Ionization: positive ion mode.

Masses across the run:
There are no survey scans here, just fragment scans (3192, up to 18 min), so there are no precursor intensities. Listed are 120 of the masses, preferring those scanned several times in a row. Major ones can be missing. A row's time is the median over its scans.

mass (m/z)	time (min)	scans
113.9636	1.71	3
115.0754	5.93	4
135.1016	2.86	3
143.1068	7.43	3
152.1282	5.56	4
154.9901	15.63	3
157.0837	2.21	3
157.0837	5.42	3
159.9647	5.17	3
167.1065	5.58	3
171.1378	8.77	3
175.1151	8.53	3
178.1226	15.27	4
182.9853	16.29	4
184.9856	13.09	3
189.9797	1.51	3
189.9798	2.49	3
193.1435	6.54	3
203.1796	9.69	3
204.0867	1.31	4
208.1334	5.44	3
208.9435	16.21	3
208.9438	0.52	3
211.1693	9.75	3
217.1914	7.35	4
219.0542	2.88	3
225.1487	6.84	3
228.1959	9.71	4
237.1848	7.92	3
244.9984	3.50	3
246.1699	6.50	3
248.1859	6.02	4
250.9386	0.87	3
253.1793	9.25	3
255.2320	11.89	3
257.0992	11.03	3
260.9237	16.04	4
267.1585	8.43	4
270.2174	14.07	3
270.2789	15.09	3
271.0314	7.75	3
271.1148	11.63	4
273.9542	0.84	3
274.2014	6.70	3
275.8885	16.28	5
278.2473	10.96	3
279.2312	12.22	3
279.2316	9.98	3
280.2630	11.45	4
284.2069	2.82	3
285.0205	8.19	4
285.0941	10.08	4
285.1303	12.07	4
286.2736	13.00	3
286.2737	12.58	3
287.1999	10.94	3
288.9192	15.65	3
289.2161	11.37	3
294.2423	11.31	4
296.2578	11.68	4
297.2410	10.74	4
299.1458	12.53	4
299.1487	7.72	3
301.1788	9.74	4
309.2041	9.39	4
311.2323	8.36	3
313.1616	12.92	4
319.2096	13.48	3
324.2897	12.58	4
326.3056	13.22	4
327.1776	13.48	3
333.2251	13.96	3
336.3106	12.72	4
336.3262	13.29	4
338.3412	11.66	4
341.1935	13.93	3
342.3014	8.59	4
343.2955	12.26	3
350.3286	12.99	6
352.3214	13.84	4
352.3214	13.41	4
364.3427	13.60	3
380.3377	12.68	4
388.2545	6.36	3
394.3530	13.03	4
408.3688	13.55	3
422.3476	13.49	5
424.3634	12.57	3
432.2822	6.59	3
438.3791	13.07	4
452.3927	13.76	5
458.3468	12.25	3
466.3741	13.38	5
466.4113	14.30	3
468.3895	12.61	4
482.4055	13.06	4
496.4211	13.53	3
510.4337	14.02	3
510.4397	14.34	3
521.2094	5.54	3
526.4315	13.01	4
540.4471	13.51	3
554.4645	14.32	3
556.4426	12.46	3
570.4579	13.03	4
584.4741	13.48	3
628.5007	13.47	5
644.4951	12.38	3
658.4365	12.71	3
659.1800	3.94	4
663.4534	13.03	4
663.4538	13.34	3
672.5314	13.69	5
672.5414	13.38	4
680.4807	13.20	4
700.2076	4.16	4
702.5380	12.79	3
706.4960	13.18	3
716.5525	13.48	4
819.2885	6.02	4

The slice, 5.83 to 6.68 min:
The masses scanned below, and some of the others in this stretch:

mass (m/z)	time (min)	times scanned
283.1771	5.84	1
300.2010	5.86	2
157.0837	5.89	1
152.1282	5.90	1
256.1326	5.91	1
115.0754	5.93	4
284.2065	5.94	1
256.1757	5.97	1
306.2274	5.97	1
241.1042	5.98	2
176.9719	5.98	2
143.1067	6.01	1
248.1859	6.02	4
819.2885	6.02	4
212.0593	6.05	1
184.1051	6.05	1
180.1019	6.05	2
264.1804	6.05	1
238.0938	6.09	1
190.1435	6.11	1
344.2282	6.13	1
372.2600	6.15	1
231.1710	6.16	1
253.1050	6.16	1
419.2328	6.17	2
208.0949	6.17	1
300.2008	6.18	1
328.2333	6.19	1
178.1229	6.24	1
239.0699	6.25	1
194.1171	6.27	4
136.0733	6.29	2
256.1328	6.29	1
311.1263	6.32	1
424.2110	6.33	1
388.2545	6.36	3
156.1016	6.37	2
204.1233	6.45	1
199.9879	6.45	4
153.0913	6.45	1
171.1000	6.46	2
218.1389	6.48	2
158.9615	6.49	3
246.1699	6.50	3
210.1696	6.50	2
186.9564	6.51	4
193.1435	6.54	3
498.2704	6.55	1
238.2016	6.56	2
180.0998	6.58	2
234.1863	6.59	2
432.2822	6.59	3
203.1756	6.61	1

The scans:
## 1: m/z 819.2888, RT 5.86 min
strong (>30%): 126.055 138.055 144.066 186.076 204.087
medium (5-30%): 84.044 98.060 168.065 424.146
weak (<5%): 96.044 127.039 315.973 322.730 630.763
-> The ion is C31H51N2O23+. Likely class: Organooxygen compounds.
Peaks:
- 84.044 C4H6NO+
- 98.060 C5H8NO+
- 126.055 C6H8NO2+
- 138.055 C7H8NO2+
- 144.066 C6H10NO3+
- 168.065 C8H10NO3+
- 186.076 C8H12NO4+
- 204.087 C8H14NO5+
- 424.146 C16H26NO12+

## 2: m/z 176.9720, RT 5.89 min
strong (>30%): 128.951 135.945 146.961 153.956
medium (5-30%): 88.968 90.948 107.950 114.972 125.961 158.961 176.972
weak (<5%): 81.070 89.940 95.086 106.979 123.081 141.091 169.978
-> Reads as inorganic or metal-containing ion.

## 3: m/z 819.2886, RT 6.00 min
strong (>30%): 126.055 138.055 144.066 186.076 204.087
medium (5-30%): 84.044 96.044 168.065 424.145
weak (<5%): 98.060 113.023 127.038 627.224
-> The ion is C31H51N2O23+. Likely class: Organooxygen compounds.
Peaks:
- 84.044 C4H6NO+
- 96.044 C5H6NO+
- 98.060 C5H8NO+
- 126.055 C6H8NO2+
- 138.055 C7H8NO2+
- 144.066 C6H10NO3+
- 168.065 C8H10NO3+
- 186.076 C8H12NO4+
- 204.087 C8H14NO5+
- 424.145 C16H26NO12+

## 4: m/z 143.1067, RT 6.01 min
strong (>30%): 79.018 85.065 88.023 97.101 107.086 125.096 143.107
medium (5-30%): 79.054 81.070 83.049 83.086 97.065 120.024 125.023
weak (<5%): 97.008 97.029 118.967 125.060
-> C8H15O2+; most likely C8H14O2 as [M+H]+. No structure assigned.
Peaks:
- 79.054 C6H7+
- 81.070 C6H9+
- 83.049 C5H7O+
- 83.086 C6H11+
- 85.065 C5H9O+
- 97.065 C6H9O+
- 97.101 C7H13+
- 107.086 C8H11+
- 125.096 C8H13O+
- 143.107 C8H15O2+ (precursor)
Chance of each structure for C8H14O2 [M+H]+:
- octane-2,7-dione, CC(=O)CCCCC(C)=O (0.05)
- 3-methylheptane-2,6-dione, CC(=O)CCC(C)C(C)=O (0.04)
- 2-methyl-6-oxoheptanal, CC(=O)CCCC(C)C=O (0.03)
- other (0.88)

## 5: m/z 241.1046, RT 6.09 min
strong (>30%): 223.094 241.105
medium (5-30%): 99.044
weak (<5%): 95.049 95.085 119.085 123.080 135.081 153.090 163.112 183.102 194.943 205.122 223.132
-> C10H18NaO5+; most likely C10H18O5 as [M+Na]+. No structure assigned.
Peaks:
- 99.044 C5H7O2+
- 123.080 C8H11O+
- 183.102 C10H15O3+
- 223.094 C10H16NaO4+
- 241.105 C10H18NaO5+ (precursor)

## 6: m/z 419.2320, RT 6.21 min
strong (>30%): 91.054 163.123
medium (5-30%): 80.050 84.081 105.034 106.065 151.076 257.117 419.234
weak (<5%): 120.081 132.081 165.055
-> Tentative composition C26H31N2O3+.
Peaks:
- 80.050 C5H6N+
- 84.081 C5H10N+
- 91.054 C7H7+
- 105.034 C7H5O+
- 106.065 C7H8N+
- 151.076 C9H11O2+
- 163.123 C10H15N2+
- 257.117 C16H17O3+
- 419.234 C26H31N2O3+ (precursor)

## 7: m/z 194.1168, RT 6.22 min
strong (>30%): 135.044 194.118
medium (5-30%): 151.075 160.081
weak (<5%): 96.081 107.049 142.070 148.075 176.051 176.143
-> Tentative composition C11H16NO2+.
Peaks:
- 107.049 C7H7O+
- 135.044 C8H7O2+
- 151.075 C9H11O2+
- 194.118 C11H16NO2+ (precursor)

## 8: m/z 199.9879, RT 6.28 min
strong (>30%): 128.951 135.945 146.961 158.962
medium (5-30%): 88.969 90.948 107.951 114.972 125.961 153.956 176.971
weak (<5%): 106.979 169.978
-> Reads as inorganic or metal-containing ion.

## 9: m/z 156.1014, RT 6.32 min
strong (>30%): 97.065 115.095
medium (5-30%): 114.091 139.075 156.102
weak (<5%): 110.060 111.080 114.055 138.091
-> C8H14NO2+; most likely C8H13NO2 as [M+H]+. No structure assigned.
Peaks:
- 97.065 C6H9O+
- 114.091 C6H12NO+
- 138.091 C8H12NO+
- 139.075 C8H11O2+
- 156.102 C8H14NO2+ (precursor)
Chance of each structure for C8H13NO2 [M+H]+:
- Bemegride, CCC1(C)CC(=O)NC(=O)C1 (0.12)
- N-acetylhex-2-enamide, CCCC=CC(=O)NC(C)=O (0.04)
- other (0.84)

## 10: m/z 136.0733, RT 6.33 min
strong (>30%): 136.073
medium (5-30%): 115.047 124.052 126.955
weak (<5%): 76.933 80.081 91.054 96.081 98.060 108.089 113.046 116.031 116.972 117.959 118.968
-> Low-mass fragments fit 96.081 C6H10N+. No formula scored well. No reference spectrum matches.

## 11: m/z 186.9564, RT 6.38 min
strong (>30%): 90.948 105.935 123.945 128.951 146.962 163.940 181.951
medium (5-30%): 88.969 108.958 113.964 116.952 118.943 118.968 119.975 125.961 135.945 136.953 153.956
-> Reads as inorganic or metal-containing ion.

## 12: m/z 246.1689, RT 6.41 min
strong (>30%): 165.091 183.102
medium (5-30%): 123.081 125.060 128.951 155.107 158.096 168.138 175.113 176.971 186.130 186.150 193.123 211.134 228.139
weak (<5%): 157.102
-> Tentative composition C12H24NO4+. This scan alone may not settle the call.
Peaks:
- 123.081 C8H11O+
- 125.060 C7H9O2+
- 155.107 C9H15O2+
- 157.102 C12H13+
- 158.096 C11H12N+
- 165.091 C10H13O2+
- 168.138 C10H18NO+
- 183.102 C10H15O3+
- 186.150 C10H20NO2+
- 193.123 C12H17O2+
- 211.134 C12H19O3+

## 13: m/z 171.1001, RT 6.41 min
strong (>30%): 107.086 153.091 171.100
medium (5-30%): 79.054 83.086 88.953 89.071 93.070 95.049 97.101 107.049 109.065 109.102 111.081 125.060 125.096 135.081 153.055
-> Low-mass fragments fit 125.060 C7H9O2+, 109.102 C8H13+, 107.086 C8H11+, 97.101 C7H13+, 93.070 C7H9+, 83.086 C6H11+, 79.054 C6H7+. No formula scored well. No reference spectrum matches.

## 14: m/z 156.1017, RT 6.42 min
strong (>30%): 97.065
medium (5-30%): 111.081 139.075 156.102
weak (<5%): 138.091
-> The ion is C8H14NO2+.
Peaks:
- 97.065 C6H9O+
- 111.081 C7H11O+
- 139.075 C8H11O2+
- 156.102 C8H14NO2+ (precursor)

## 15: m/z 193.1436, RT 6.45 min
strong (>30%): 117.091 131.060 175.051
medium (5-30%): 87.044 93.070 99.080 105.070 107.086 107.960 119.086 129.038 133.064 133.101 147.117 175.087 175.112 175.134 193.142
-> C9H21O4+; most likely C9H20O4 as [M+H]+. No structure assigned. Some main peaks are unassigned, so the spectrum may be mixed.

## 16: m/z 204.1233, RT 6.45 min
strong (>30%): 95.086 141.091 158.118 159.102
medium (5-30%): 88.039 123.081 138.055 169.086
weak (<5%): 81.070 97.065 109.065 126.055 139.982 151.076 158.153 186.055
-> The ion is C9H18NO4+.
Peaks:
- 88.039 C3H6NO2+
- 95.086 C7H11+
- 109.065 C7H9O+
- 123.081 C8H11O+
- 138.055 C7H8NO2+
- 141.091 C8H13O2+
- 158.118 C8H16NO2+
- 159.102 C8H15O3+
- 169.086 C9H13O3+

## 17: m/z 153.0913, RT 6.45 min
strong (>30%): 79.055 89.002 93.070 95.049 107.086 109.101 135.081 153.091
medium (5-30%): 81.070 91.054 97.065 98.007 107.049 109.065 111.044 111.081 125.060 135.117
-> The ion is C9H13O2+.
Peaks:
- 79.055 C6H7+
- 81.070 C6H9+
- 91.054 C7H7+
- 93.070 C7H9+
- 95.049 C6H7O+
- 97.065 C6H9O+
- 107.049 C7H7O+
- 107.086 C8H11+
- 109.065 C7H9O+
- 109.101 C8H13+
- 111.044 C6H7O2+
- 111.081 C7H11O+
- 125.060 C7H9O2+
- 135.081 C9H11O+
- 153.091 C9H13O2+ (precursor)

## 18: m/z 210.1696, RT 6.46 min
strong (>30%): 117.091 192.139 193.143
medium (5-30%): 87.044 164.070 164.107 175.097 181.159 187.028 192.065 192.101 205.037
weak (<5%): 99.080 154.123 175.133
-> Comes out with scan 15, and the two masses fit one molecule, C9H20O4, as [M+H]+ there and [M+NH4]+ here. The ion is then C9H24NO4+.
Peaks:
- 87.044 C4H7O2+
- 99.080 C6H11O+
- 117.091 C6H13O2+
- 175.133 C9H19O3+
- 193.143 C9H21O4+

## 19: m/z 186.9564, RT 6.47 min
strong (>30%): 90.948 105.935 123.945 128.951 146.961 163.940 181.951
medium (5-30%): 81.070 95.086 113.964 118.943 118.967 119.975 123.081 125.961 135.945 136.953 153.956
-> Reads as inorganic or metal-containing ion.

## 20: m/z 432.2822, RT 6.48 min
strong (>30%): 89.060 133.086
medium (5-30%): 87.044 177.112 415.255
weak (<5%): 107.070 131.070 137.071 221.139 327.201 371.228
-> Likely Nonaethylene glycol, OCCOCCOCCOCCOCCOCCOCCOCCOCCO (C18H38O10, [M+NH4]+). Likely class: Organooxygen compounds.
Peaks:
- 87.044 C4H7O2+
- 89.060 C4H9O2+ (*CCOCCO)
- 133.086 C6H13O3+ (*CCOCCOCCO)
- 177.112 C8H17O4+ (*CCOCCOCCOCCO)
- 221.139 C10H21O5+ (*CCOCCOCCOCCOCCO)
- 415.255 C18H39O10+
Chance of each structure for C18H38O10 [M+NH4]+:
- Nonaethylene glycol, OCCOCCOCCOCCOCCOCCOCCOCCOCCO (0.88)
- other (0.12)

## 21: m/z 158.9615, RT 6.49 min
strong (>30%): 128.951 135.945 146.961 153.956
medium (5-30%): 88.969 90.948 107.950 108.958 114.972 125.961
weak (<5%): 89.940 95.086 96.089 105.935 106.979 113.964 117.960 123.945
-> Reads as salt cluster ion.

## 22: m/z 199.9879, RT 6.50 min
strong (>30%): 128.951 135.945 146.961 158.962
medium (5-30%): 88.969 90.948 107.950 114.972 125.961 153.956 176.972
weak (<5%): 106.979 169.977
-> Reads as inorganic or metal-containing ion.

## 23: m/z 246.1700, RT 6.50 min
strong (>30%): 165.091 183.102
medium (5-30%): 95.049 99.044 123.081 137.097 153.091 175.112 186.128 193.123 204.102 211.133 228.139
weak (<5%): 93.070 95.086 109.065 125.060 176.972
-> The ion is C12H24NO4+.
Peaks:
- 95.049 C6H7O+
- 99.044 C5H7O2+
- 123.081 C8H11O+
- 125.060 C7H9O2+
- 137.097 C9H13O+
- 153.091 C9H13O2+
- 165.091 C10H13O2+
- 175.112 C12H15O+
- 183.102 C10H15O3+
- 193.123 C12H17O2+
- 211.133 C12H19O3+

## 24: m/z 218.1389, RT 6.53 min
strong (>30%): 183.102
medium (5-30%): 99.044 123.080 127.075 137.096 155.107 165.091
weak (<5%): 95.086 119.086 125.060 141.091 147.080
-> The ion is C10H20NO4+.
Peaks:
- 99.044 C5H7O2+
- 123.080 C8H11O+
- 127.075 C7H11O2+
- 137.096 C9H13O+
- 141.091 C8H13O2+
- 155.107 C9H15O2+
- 165.091 C10H13O2+
- 183.102 C10H15O3+

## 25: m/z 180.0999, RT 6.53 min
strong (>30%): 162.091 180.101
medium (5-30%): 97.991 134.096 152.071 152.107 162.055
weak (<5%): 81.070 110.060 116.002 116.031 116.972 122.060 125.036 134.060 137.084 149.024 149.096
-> Low-mass fragments fit 134.096 C9H12N+, 110.060 C6H8NO+, 81.070 C6H9+. No formula scored well. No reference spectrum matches.

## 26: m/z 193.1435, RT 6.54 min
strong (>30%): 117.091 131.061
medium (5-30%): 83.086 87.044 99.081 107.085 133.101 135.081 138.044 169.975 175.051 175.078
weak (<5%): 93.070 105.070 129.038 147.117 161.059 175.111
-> C9H21O4+; most likely C9H20O4 as [M+H]+. No structure assigned. Some main peaks are unassigned, so the spectrum may be mixed.

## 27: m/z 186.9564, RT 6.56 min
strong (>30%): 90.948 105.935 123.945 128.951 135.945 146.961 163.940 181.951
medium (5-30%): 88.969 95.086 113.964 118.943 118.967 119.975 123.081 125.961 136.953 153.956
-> Reads as inorganic or metal-containing ion.

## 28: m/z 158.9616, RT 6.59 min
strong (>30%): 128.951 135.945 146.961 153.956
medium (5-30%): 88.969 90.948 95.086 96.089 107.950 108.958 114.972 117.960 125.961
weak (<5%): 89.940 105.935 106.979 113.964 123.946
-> Reads as salt cluster ion.

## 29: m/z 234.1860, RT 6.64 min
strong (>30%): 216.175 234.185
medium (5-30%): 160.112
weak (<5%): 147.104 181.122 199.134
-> C15H24NO+; most likely C15H23NO as [M+H]+. No structure assigned.
Peaks:
- 160.112 C11H14N+
- 216.175 C15H22N+
- 234.185 C15H24NO+ (precursor)
Chance of each structure for C15H23NO [M+H]+:
- Cananodine, Cc1ccc2c(n1)CC(C(C)(C)O)CCC2C (0.10)
- other (0.90)

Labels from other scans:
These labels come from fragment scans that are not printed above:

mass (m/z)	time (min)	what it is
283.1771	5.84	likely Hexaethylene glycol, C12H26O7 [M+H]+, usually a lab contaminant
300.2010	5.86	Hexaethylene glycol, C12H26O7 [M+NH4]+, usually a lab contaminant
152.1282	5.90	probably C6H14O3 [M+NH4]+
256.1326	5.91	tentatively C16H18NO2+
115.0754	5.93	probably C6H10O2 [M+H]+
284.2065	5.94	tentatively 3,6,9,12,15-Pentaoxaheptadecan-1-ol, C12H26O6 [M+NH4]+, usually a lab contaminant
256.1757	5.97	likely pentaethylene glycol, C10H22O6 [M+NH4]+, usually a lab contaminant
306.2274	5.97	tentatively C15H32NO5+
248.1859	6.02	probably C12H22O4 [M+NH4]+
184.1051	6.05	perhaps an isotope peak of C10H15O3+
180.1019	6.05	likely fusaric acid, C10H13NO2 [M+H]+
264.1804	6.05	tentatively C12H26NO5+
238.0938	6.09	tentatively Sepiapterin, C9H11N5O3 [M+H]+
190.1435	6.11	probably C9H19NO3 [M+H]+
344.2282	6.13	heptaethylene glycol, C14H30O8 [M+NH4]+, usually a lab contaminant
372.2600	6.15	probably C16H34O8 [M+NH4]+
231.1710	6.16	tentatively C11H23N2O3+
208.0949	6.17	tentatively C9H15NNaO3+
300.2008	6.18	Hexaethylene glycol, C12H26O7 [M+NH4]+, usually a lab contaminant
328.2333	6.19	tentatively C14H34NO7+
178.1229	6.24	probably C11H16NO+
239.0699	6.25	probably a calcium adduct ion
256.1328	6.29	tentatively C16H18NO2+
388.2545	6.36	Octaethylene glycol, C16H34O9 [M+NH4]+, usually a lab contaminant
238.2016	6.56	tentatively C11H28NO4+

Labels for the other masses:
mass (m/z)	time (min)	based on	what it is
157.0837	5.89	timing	probably [M+Na]+ of the molecule that gives 152.1282 (C6H14O3)
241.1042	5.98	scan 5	probably C10H18O5 [M+Na]+
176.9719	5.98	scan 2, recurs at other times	probably an inorganic or metal-containing ion (perhaps background, or a peak's tail)
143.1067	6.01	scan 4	probably C8H14O2 [M+H]+
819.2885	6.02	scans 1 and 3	C31H51N2O23+
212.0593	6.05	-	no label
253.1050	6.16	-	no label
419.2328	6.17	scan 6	tentatively C26H31N2O3+
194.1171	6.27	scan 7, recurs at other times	tentatively C11H16NO2+ (perhaps background, or a peak's tail)
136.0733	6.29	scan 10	no label
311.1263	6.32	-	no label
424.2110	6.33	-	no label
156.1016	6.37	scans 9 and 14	probably C8H13NO2 [M+H]+
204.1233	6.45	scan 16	C9H18NO4+
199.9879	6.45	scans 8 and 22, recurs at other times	probably an inorganic or metal-containing ion (perhaps background, or a peak's tail)
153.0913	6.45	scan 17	C9H13O2+
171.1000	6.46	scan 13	no label
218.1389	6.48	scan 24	C10H20NO4+
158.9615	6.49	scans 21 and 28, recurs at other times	probably a salt cluster ion (perhaps background, or a peak's tail)
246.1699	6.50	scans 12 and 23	tentatively C12H24NO4+
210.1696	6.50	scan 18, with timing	probably [M+NH4]+ of the molecule that gives 193.1435 (C9H20O4)
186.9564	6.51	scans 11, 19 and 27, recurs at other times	probably an inorganic or metal-containing ion (perhaps background, or a peak's tail)
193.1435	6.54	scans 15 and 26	probably C9H20O4 [M+H]+ (the spectrum may be mixed)
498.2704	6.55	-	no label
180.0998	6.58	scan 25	no label
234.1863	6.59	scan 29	probably C15H23NO [M+H]+
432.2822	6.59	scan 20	likely Nonaethylene glycol, C18H38O10 [M+NH4]+, usually a lab contaminant
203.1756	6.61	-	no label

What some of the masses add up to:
- At 5.90 min, 2 masses probably come from one molecule, C6H14O3: 152.1282 [M+NH4]+ and 157.0837 [M+Na]+.
- At 6.54 min, 2 masses probably come from one molecule, C9H20O4: 193.1435 [M+H]+ and 210.1696 [M+NH4]+.